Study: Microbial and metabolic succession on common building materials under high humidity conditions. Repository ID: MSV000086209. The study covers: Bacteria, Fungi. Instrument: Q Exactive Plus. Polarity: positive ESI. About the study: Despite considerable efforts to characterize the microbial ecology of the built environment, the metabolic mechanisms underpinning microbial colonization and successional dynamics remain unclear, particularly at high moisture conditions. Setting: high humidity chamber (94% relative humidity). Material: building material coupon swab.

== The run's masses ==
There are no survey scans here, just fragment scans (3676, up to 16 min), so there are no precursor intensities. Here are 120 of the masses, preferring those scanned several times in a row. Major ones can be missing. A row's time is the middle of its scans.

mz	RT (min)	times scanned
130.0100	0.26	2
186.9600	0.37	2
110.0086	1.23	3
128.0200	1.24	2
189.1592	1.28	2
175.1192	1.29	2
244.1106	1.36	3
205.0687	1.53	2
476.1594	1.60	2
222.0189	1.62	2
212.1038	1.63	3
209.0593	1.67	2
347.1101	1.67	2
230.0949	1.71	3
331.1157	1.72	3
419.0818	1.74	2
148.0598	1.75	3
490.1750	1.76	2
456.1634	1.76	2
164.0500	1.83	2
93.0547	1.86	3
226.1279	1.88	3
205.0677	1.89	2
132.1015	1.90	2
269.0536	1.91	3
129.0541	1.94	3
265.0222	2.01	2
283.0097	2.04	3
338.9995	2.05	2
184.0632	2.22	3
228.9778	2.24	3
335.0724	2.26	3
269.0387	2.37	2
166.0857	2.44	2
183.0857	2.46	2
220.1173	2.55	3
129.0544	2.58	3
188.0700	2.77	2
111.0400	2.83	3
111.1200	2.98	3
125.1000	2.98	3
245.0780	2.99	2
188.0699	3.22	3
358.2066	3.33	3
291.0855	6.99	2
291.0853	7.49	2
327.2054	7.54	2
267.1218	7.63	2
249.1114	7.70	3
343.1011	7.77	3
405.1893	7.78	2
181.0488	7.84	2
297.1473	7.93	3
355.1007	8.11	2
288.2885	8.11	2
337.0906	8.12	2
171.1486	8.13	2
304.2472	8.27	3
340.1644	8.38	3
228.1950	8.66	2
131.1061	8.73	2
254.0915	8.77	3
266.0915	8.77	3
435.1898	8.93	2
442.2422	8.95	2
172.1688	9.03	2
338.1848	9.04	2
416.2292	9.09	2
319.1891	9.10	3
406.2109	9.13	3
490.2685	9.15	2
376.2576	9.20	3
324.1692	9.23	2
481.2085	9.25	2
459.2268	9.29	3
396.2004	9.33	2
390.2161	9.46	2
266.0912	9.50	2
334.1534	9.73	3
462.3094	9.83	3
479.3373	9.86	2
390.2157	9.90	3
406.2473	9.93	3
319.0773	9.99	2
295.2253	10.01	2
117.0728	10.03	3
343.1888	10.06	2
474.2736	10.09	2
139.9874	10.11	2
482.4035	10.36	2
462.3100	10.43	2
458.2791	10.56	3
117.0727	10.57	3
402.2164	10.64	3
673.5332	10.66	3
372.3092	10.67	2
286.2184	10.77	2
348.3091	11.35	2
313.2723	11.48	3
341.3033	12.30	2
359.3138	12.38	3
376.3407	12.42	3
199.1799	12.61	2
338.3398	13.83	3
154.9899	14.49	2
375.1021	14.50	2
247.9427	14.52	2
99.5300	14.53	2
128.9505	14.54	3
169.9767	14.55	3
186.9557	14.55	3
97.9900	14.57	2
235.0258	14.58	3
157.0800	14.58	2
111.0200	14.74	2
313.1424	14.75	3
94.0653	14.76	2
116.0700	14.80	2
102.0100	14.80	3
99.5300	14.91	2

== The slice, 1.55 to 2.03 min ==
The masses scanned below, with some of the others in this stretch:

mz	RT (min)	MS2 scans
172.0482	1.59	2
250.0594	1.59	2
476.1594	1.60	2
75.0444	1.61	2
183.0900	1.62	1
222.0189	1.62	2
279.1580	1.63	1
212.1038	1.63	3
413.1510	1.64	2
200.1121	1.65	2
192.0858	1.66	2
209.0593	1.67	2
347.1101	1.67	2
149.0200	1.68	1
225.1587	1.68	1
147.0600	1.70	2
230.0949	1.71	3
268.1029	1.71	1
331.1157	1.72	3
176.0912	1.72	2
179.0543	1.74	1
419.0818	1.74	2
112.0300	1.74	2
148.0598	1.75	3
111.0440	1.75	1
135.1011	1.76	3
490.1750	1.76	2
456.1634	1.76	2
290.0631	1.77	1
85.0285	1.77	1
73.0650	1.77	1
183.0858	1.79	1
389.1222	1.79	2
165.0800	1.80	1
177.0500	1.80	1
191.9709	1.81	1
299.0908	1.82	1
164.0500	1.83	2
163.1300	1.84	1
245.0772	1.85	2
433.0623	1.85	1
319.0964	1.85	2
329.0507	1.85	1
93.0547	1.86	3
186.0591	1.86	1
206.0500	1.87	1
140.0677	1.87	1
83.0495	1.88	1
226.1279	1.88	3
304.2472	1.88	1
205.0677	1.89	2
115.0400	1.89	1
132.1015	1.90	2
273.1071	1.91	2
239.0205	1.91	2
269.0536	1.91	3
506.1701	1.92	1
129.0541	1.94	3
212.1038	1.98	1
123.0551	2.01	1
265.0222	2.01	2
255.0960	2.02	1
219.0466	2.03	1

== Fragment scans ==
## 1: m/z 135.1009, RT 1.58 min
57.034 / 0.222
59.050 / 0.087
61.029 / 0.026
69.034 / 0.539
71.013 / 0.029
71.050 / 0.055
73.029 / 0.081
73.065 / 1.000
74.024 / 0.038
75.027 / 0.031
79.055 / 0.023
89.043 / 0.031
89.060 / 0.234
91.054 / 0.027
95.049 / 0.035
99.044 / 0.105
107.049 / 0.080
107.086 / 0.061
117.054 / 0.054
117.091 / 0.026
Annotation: [M+H]+ of C6H14O3, probably 2-(2-Ethoxyethoxy)ethanol, CCOCCOCCO.
Chance of each structure for C6H14O3 [M+H]+:
- 2-(2-Ethoxyethoxy)ethanol, CCOCCOCCO (77%)
- other (23%)
Assigned peaks:
- m/z 57.034 C3H5O+
- m/z 59.050 C3H7O+ loss of C3H8O2
- m/z 69.034 C4H5O+
- m/z 71.050 C4H7O+
- m/z 73.029 C3H5O2+
- m/z 73.065 C4H9O+ (*CCOCC)
- m/z 89.060 C4H9O2+ loss of C2H6O

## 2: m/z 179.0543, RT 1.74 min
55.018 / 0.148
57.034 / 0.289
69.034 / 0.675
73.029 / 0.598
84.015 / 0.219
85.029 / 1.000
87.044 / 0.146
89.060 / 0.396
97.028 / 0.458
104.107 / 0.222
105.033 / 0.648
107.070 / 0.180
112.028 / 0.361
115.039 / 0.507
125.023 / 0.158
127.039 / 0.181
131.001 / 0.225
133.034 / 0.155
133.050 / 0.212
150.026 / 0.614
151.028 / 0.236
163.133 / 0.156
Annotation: C6H11O6+; most likely C6H10O6 as [M+H]+. No structure assigned.
Chance of each structure for C6H10O6 [M+H]+:
- Glucono-1,5-lactone, O=C1OC(CO)C(O)C(O)C1O (21%)
- 2,6-dioxabicyclo[3.2.1]octane-3,4,7,8-tetrol, OC1OC2C(O)OC(C1O)C2O (19%)
- 2,3,3a,5,6,6a-hexahydrofuro[3,2-b]furan-2,3,5,6-tetrol, OC1OC2C(O)C(O)OC2C1O (8%)
- other (52%)
Assigned peaks:
- m/z 55.018 C3H3O+
- m/z 57.034 C3H5O+
- m/z 69.034 C4H5O+
- m/z 73.029 C3H5O2+
- m/z 85.029 C4H5O2+ loss of C2H6O4
- m/z 87.044 C4H7O2+ loss of C2H4O4
- m/z 89.060 C4H9O2+ loss of C2H2O4
- m/z 97.028 C5H5O2+
- m/z 107.070 C4H11O3+ loss of C2O3
- m/z 115.039 C5H7O3+ loss of CH2O2 + H2O
- m/z 125.023 C6H5O3+ loss of 3 H2O
- m/z 133.050 C5H9O4+ loss of CH2O2

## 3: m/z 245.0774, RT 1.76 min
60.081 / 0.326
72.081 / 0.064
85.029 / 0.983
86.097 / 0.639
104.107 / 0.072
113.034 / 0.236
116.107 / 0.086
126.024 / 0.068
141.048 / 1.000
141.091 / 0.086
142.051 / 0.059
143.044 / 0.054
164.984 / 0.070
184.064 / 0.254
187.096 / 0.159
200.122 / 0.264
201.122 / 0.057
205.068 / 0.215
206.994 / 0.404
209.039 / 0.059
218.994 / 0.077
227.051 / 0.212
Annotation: Fragments with one fitting formula: 143.044 C5H7N2O3+, 113.034 C4H5N2O2+, 86.097 C5H12N+, 85.029 C4H5O2+, 72.081 C4H10N+, 60.081 C3H10N+.

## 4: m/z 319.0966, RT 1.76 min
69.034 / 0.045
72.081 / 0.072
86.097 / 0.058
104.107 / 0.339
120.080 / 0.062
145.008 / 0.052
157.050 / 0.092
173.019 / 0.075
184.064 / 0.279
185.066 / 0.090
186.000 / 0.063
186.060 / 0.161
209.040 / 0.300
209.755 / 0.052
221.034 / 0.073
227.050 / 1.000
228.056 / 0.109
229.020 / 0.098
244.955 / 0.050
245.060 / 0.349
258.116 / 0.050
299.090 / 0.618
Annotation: Neutral losses: HF to 299.090. Fragments with one fitting formula: 120.080 C8H10N+, 104.107 C5H14NO+, 86.097 C5H12N+, 72.081 C4H10N+.

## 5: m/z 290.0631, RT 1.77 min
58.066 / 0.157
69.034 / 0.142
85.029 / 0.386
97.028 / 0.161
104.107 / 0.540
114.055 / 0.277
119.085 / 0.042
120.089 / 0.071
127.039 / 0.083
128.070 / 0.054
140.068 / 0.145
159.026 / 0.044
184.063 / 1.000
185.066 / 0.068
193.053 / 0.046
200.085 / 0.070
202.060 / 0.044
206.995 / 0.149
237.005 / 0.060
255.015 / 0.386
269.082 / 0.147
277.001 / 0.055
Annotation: Fragments with one fitting formula: 114.055 C5H8NO2+, 104.107 C5H14NO+, 85.029 C4H5O2+, 69.034 C4H5O+, 58.066 C3H8N+.

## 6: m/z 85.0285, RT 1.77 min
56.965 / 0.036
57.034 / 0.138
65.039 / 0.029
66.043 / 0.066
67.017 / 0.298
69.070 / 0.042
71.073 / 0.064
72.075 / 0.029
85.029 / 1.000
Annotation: The ion is C4H5O2+. May be an in-source fragment.
Assigned peaks:
- m/z 57.034 C3H5O+ loss of CO
- m/z 67.017 C4H3O+ loss of H2O
- m/z 85.029 precursor

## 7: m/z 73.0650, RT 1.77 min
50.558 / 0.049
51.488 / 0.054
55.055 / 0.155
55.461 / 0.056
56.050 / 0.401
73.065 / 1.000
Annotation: The ion is C4H9O+. May be an in-source fragment.

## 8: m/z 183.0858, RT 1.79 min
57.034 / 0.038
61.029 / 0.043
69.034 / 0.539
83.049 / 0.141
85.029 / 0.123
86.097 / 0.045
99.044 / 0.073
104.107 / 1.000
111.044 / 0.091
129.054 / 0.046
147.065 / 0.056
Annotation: [M+H]+ of C6H14O6; probably Mannitol, OCC(O)C(O)C(O)C(O)CO or a near isomer. Some main peaks are unassigned, so the spectrum may be mixed.

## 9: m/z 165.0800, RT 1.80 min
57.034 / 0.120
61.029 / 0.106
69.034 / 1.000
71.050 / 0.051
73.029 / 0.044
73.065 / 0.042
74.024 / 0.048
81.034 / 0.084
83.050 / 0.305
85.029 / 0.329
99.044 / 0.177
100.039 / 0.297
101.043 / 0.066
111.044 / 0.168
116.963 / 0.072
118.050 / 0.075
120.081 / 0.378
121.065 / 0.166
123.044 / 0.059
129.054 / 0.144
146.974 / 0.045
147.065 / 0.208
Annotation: Fragments with one fitting formula: 123.044 C7H7O2+, 120.081 C8H10N+, 100.039 C4H6NO2+, 71.050 C4H7O+, 57.034 C3H5O+.

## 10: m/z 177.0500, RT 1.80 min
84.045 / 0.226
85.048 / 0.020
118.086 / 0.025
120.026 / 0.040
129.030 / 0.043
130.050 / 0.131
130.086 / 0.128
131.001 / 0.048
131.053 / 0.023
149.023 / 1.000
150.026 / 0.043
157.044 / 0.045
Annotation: Best ion formula, uncertain: C5H9N2O5+. Some main peaks are unassigned, so the spectrum may be mixed.

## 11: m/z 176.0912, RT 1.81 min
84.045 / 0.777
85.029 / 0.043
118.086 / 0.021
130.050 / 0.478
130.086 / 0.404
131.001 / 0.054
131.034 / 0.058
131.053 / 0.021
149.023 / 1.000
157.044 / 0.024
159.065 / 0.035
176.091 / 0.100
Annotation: The ion is C7H14NO4+.
Assigned peaks:
- m/z 84.045 C4H6NO+ loss of C3H8O3
- m/z 85.029 C4H5O2+ loss of C3H9NO2
- m/z 130.050 C5H8NO3+ loss of C2H6O
- m/z 130.086 C6H12NO2+ loss of CH2O2
- m/z 131.034 C5H7O4+ loss of C2H7N
- m/z 176.091 precursor

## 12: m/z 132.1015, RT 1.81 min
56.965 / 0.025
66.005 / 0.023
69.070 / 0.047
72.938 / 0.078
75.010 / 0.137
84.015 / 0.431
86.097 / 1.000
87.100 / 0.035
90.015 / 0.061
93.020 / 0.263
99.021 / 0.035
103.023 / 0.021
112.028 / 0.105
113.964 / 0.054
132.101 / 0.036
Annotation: C6H14NO2+; most likely C6H13NO2 as [M+H]+. No structure assigned. Class: Carboxylic acids and derivatives.
Chance of each structure for C6H13NO2 [M+H]+:
- Leucine, CC(C)CC(N)C(=O)O (19%)
- Norleucine, CCCCC(N)C(=O)O (5%)
- Isoleucine, CCC(C)C(N)C(=O)O (4%)
- other (72%)
Assigned peaks:
- m/z 69.070 C5H9+ loss of CH5NO2
- m/z 86.097 C5H12N+ loss of CH2O2
- m/z 132.101 precursor

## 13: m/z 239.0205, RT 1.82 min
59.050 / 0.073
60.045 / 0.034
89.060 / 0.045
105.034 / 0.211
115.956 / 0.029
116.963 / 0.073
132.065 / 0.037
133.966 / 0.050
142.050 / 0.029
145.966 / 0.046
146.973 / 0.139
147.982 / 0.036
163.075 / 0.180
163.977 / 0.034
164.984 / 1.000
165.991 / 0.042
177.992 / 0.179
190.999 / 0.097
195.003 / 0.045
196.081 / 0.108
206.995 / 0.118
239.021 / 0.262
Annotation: Likely iron adduct ion: FeC6H15O6+.

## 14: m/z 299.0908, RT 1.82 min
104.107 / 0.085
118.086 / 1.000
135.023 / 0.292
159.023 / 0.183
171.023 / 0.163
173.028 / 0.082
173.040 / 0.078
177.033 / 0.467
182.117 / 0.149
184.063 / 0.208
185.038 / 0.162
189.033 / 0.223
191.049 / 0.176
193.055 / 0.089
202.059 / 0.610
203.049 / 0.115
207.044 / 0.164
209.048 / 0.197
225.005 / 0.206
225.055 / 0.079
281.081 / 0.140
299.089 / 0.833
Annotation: Neutral losses: H2O to 281.081. Fragments with one fitting formula: 118.086 C5H12NO2+, 104.107 C5H14NO+.

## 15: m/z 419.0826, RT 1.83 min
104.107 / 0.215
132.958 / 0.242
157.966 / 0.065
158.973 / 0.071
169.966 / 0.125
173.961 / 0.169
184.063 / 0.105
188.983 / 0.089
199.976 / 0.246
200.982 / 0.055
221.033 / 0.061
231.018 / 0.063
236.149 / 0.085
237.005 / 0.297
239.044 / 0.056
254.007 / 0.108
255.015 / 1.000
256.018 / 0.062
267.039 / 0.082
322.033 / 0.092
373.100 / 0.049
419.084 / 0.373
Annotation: Ranked ion formulas (unconfirmed): C12H20N4NaO9S+ 0.21. Fragments with one fitting formula: 104.107 C5H14NO+.

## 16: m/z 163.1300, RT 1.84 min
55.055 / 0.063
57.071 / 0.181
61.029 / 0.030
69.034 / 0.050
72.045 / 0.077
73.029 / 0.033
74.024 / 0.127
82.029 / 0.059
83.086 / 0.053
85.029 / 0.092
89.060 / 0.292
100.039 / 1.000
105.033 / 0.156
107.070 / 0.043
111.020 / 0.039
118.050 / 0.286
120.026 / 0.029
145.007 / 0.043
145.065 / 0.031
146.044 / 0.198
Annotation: Fragments with one fitting formula: 89.060 C4H9O2+.

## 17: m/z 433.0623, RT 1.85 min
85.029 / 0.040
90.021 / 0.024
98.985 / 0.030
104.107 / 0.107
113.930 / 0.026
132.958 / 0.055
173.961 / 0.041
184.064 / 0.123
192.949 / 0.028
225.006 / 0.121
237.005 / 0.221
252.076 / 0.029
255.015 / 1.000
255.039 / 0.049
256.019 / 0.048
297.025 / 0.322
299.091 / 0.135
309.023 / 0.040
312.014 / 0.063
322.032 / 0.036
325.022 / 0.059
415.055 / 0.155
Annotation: Ranked ion formulas (unconfirmed): C18H17N4O5S2+ 0.25. Neutral losses: H2O to 415.055. Fragments with one fitting formula: 104.107 C5H14NO+.

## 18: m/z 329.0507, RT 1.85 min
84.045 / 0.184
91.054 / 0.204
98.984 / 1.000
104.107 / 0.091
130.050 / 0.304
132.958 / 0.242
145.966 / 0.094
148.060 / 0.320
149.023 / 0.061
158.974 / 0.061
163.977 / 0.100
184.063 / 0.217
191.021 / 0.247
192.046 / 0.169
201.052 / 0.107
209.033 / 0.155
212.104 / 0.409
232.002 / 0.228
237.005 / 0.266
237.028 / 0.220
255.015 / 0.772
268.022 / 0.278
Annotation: Fragments with one fitting formula: 104.107 C5H14NO+, 91.054 C7H7+, 84.045 C4H6NO+.

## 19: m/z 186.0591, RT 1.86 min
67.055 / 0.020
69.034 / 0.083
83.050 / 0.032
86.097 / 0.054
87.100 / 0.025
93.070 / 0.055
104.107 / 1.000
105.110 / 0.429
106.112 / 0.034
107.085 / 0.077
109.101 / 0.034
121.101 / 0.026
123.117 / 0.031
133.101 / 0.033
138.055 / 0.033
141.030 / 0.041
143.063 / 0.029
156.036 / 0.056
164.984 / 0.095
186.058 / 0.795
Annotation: Fragments with one fitting formula: 107.085 C8H11+, 93.070 C7H9+, 69.034 C4H5O+.

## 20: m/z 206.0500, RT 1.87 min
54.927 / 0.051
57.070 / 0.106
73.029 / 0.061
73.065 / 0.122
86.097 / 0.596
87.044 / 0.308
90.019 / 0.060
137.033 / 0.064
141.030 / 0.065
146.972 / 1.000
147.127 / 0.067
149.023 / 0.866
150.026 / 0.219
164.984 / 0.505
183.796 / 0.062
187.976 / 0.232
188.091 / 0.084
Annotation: Fragments with one fitting formula: 87.044 C4H7O2+, 86.097 C5H12N+, 73.065 C4H9O+, 73.029 C3H5O2+, 57.070 C4H9+.

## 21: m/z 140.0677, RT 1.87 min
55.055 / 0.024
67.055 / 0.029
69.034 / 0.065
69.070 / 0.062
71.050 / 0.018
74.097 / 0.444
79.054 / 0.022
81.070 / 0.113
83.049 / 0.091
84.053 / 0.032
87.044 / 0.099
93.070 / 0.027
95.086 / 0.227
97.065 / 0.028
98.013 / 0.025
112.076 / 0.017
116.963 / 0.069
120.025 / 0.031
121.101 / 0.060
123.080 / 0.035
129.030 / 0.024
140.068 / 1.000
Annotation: Best ion formula, uncertain: C5H11NNaO2+. The call may need more than this one scan.

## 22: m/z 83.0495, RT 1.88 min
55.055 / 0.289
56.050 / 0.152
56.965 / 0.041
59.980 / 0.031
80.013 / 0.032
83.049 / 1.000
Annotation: Neutral losses: CO to 55.055. Fragments with one fitting formula: 55.055 C4H7+.

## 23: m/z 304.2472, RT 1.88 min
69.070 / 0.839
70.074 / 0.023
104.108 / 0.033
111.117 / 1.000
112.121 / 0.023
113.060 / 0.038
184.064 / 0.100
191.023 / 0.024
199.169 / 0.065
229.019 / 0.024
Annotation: [M+NH4]+ of C16H30O4; best candidate, uncertain: 2,2,4-Trimethyl-1,3-pentadienol diisobutyrate, CC(C)C(=O)OCC(C)(C)C(OC(=O)C(C)C)C(C)C.
Chance of each structure for C16H30O4 [M+NH4]+:
- 2,2,4-Trimethyl-1,3-pentadienol diisobutyrate, CC(C)C(=O)OCC(C)(C)C(OC(=O)C(C)C)C(C)C (65%)
- (3-butanoyloxy-2,2,4-trimethylpentyl) butanoate, CCCC(=O)OCC(C)(C)C(OC(=O)CCC)C(C)C (4%)
- other (31%)
Assigned peaks:
- m/z 69.070 C5H9+
- m/z 111.117 C8H15+
- m/z 199.169 C12H23O2+

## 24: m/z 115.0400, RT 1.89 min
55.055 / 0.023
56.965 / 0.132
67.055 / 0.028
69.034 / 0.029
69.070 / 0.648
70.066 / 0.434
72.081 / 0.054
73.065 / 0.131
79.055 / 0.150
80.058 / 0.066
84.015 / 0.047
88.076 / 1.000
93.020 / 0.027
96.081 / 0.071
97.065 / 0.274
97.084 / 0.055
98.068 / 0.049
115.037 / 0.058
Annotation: Unknown.

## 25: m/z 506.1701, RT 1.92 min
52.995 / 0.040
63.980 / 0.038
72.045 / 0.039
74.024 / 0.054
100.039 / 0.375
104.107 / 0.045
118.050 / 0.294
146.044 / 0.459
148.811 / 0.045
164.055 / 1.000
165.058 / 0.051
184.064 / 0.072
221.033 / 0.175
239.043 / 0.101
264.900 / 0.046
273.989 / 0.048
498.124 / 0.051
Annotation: Fragments with one fitting formula: 118.050 C4H8NO3+, 100.039 C4H6NO2+, 74.024 C2H4NO2+.

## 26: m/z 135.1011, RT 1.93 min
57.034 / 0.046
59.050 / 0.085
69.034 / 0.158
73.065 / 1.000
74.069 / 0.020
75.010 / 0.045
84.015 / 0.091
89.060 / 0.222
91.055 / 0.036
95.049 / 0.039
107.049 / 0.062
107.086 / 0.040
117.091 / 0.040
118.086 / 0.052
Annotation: [M+H]+ of C6H14O3, probably 2-(2-Ethoxyethoxy)ethanol, CCOCCOCCO.
Chance of each structure for C6H14O3 [M+H]+:
- 2-(2-Ethoxyethoxy)ethanol, CCOCCOCCO (76%)
- other (24%)
Assigned peaks:
- m/z 57.034 C3H5O+
- m/z 59.050 C3H7O+ loss of C3H8O2
- m/z 69.034 C4H5O+
- m/z 73.065 C4H9O+ (*CCOCC)
- m/z 89.060 C4H9O2+ loss of C2H6O

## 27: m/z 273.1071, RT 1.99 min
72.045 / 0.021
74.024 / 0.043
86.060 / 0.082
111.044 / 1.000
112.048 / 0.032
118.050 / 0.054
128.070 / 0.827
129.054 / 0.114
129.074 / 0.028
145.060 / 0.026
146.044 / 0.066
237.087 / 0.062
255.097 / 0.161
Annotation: C11H17N2O6+; most likely C11H16N2O6 as [M+H]+. No structure assigned.
Assigned peaks:
- m/z 74.024 C2H4NO2+
- m/z 86.060 C4H8NO+
- m/z 111.044 C6H7O2+
- m/z 118.050 C4H8NO3+
- m/z 128.070 C6H10NO2+
- m/z 129.054 C6H9O3+
- m/z 146.044 C5H8NO4+
- m/z 237.087 C11H13N2O4+ loss of 2 H2O
- m/z 255.097 C11H15N2O5+ loss of H2O

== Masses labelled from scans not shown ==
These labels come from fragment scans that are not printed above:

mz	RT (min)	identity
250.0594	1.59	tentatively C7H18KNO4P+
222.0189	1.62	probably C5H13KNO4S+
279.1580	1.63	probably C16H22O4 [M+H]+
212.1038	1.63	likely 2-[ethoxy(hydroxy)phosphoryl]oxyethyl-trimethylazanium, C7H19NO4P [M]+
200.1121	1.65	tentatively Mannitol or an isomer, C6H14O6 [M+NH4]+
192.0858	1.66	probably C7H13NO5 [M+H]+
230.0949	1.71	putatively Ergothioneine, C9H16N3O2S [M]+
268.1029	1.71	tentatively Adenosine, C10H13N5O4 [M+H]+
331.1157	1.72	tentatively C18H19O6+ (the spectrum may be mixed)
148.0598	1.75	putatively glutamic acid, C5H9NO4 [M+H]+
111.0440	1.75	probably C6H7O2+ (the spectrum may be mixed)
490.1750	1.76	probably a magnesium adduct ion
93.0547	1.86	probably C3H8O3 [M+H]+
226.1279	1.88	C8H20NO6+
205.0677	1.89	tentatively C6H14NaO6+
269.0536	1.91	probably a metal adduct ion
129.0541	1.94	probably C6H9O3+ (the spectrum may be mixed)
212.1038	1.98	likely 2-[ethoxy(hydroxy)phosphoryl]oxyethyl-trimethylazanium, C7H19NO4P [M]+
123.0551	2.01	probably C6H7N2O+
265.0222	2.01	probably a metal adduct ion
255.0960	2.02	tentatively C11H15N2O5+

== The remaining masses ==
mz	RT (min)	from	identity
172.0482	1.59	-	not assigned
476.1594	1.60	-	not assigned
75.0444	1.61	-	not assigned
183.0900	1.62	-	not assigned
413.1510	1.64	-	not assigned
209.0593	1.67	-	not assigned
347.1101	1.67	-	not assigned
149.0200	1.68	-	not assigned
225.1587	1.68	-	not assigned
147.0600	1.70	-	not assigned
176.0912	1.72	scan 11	C7H14NO4+
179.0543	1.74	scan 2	probably C6H10O6 [M+H]+
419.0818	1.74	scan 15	not assigned
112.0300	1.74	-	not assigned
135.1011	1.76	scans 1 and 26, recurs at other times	likely 2-(2-Ethoxyethoxy)ethanol, C6H14O3 [M+H]+, usually a lab contaminant (perhaps background, or a peak's tail)
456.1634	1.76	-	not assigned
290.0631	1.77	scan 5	not assigned
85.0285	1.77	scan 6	C4H5O2+
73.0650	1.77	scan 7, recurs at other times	probably C4H9O+ (perhaps background, or a peak's tail)
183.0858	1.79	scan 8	likely Mannitol or an isomer, C6H14O6 [M+H]+ (the spectrum may be mixed)
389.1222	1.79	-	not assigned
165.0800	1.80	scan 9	not assigned
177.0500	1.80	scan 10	tentatively C5H9N2O5+ (the spectrum may be mixed)
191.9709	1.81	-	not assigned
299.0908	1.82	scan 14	not assigned
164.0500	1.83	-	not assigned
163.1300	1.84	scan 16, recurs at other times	not assigned (perhaps background, or a peak's tail)
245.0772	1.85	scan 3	not assigned
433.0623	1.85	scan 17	not assigned
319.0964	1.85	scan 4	not assigned
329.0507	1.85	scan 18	not assigned
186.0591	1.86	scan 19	not assigned
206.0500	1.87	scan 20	not assigned
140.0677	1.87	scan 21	tentatively C5H11NNaO2+
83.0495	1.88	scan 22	not assigned
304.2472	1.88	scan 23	tentatively 2,2,4-Trimethyl-1,3-pentadienol diisobutyrate, C16H30O4 [M+NH4]+, usually a lab contaminant
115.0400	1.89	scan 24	not assigned
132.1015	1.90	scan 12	probably C6H13NO2 [M+H]+
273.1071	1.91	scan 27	probably C11H16N2O6 [M+H]+
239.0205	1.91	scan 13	probably an iron adduct ion
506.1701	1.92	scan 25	not assigned
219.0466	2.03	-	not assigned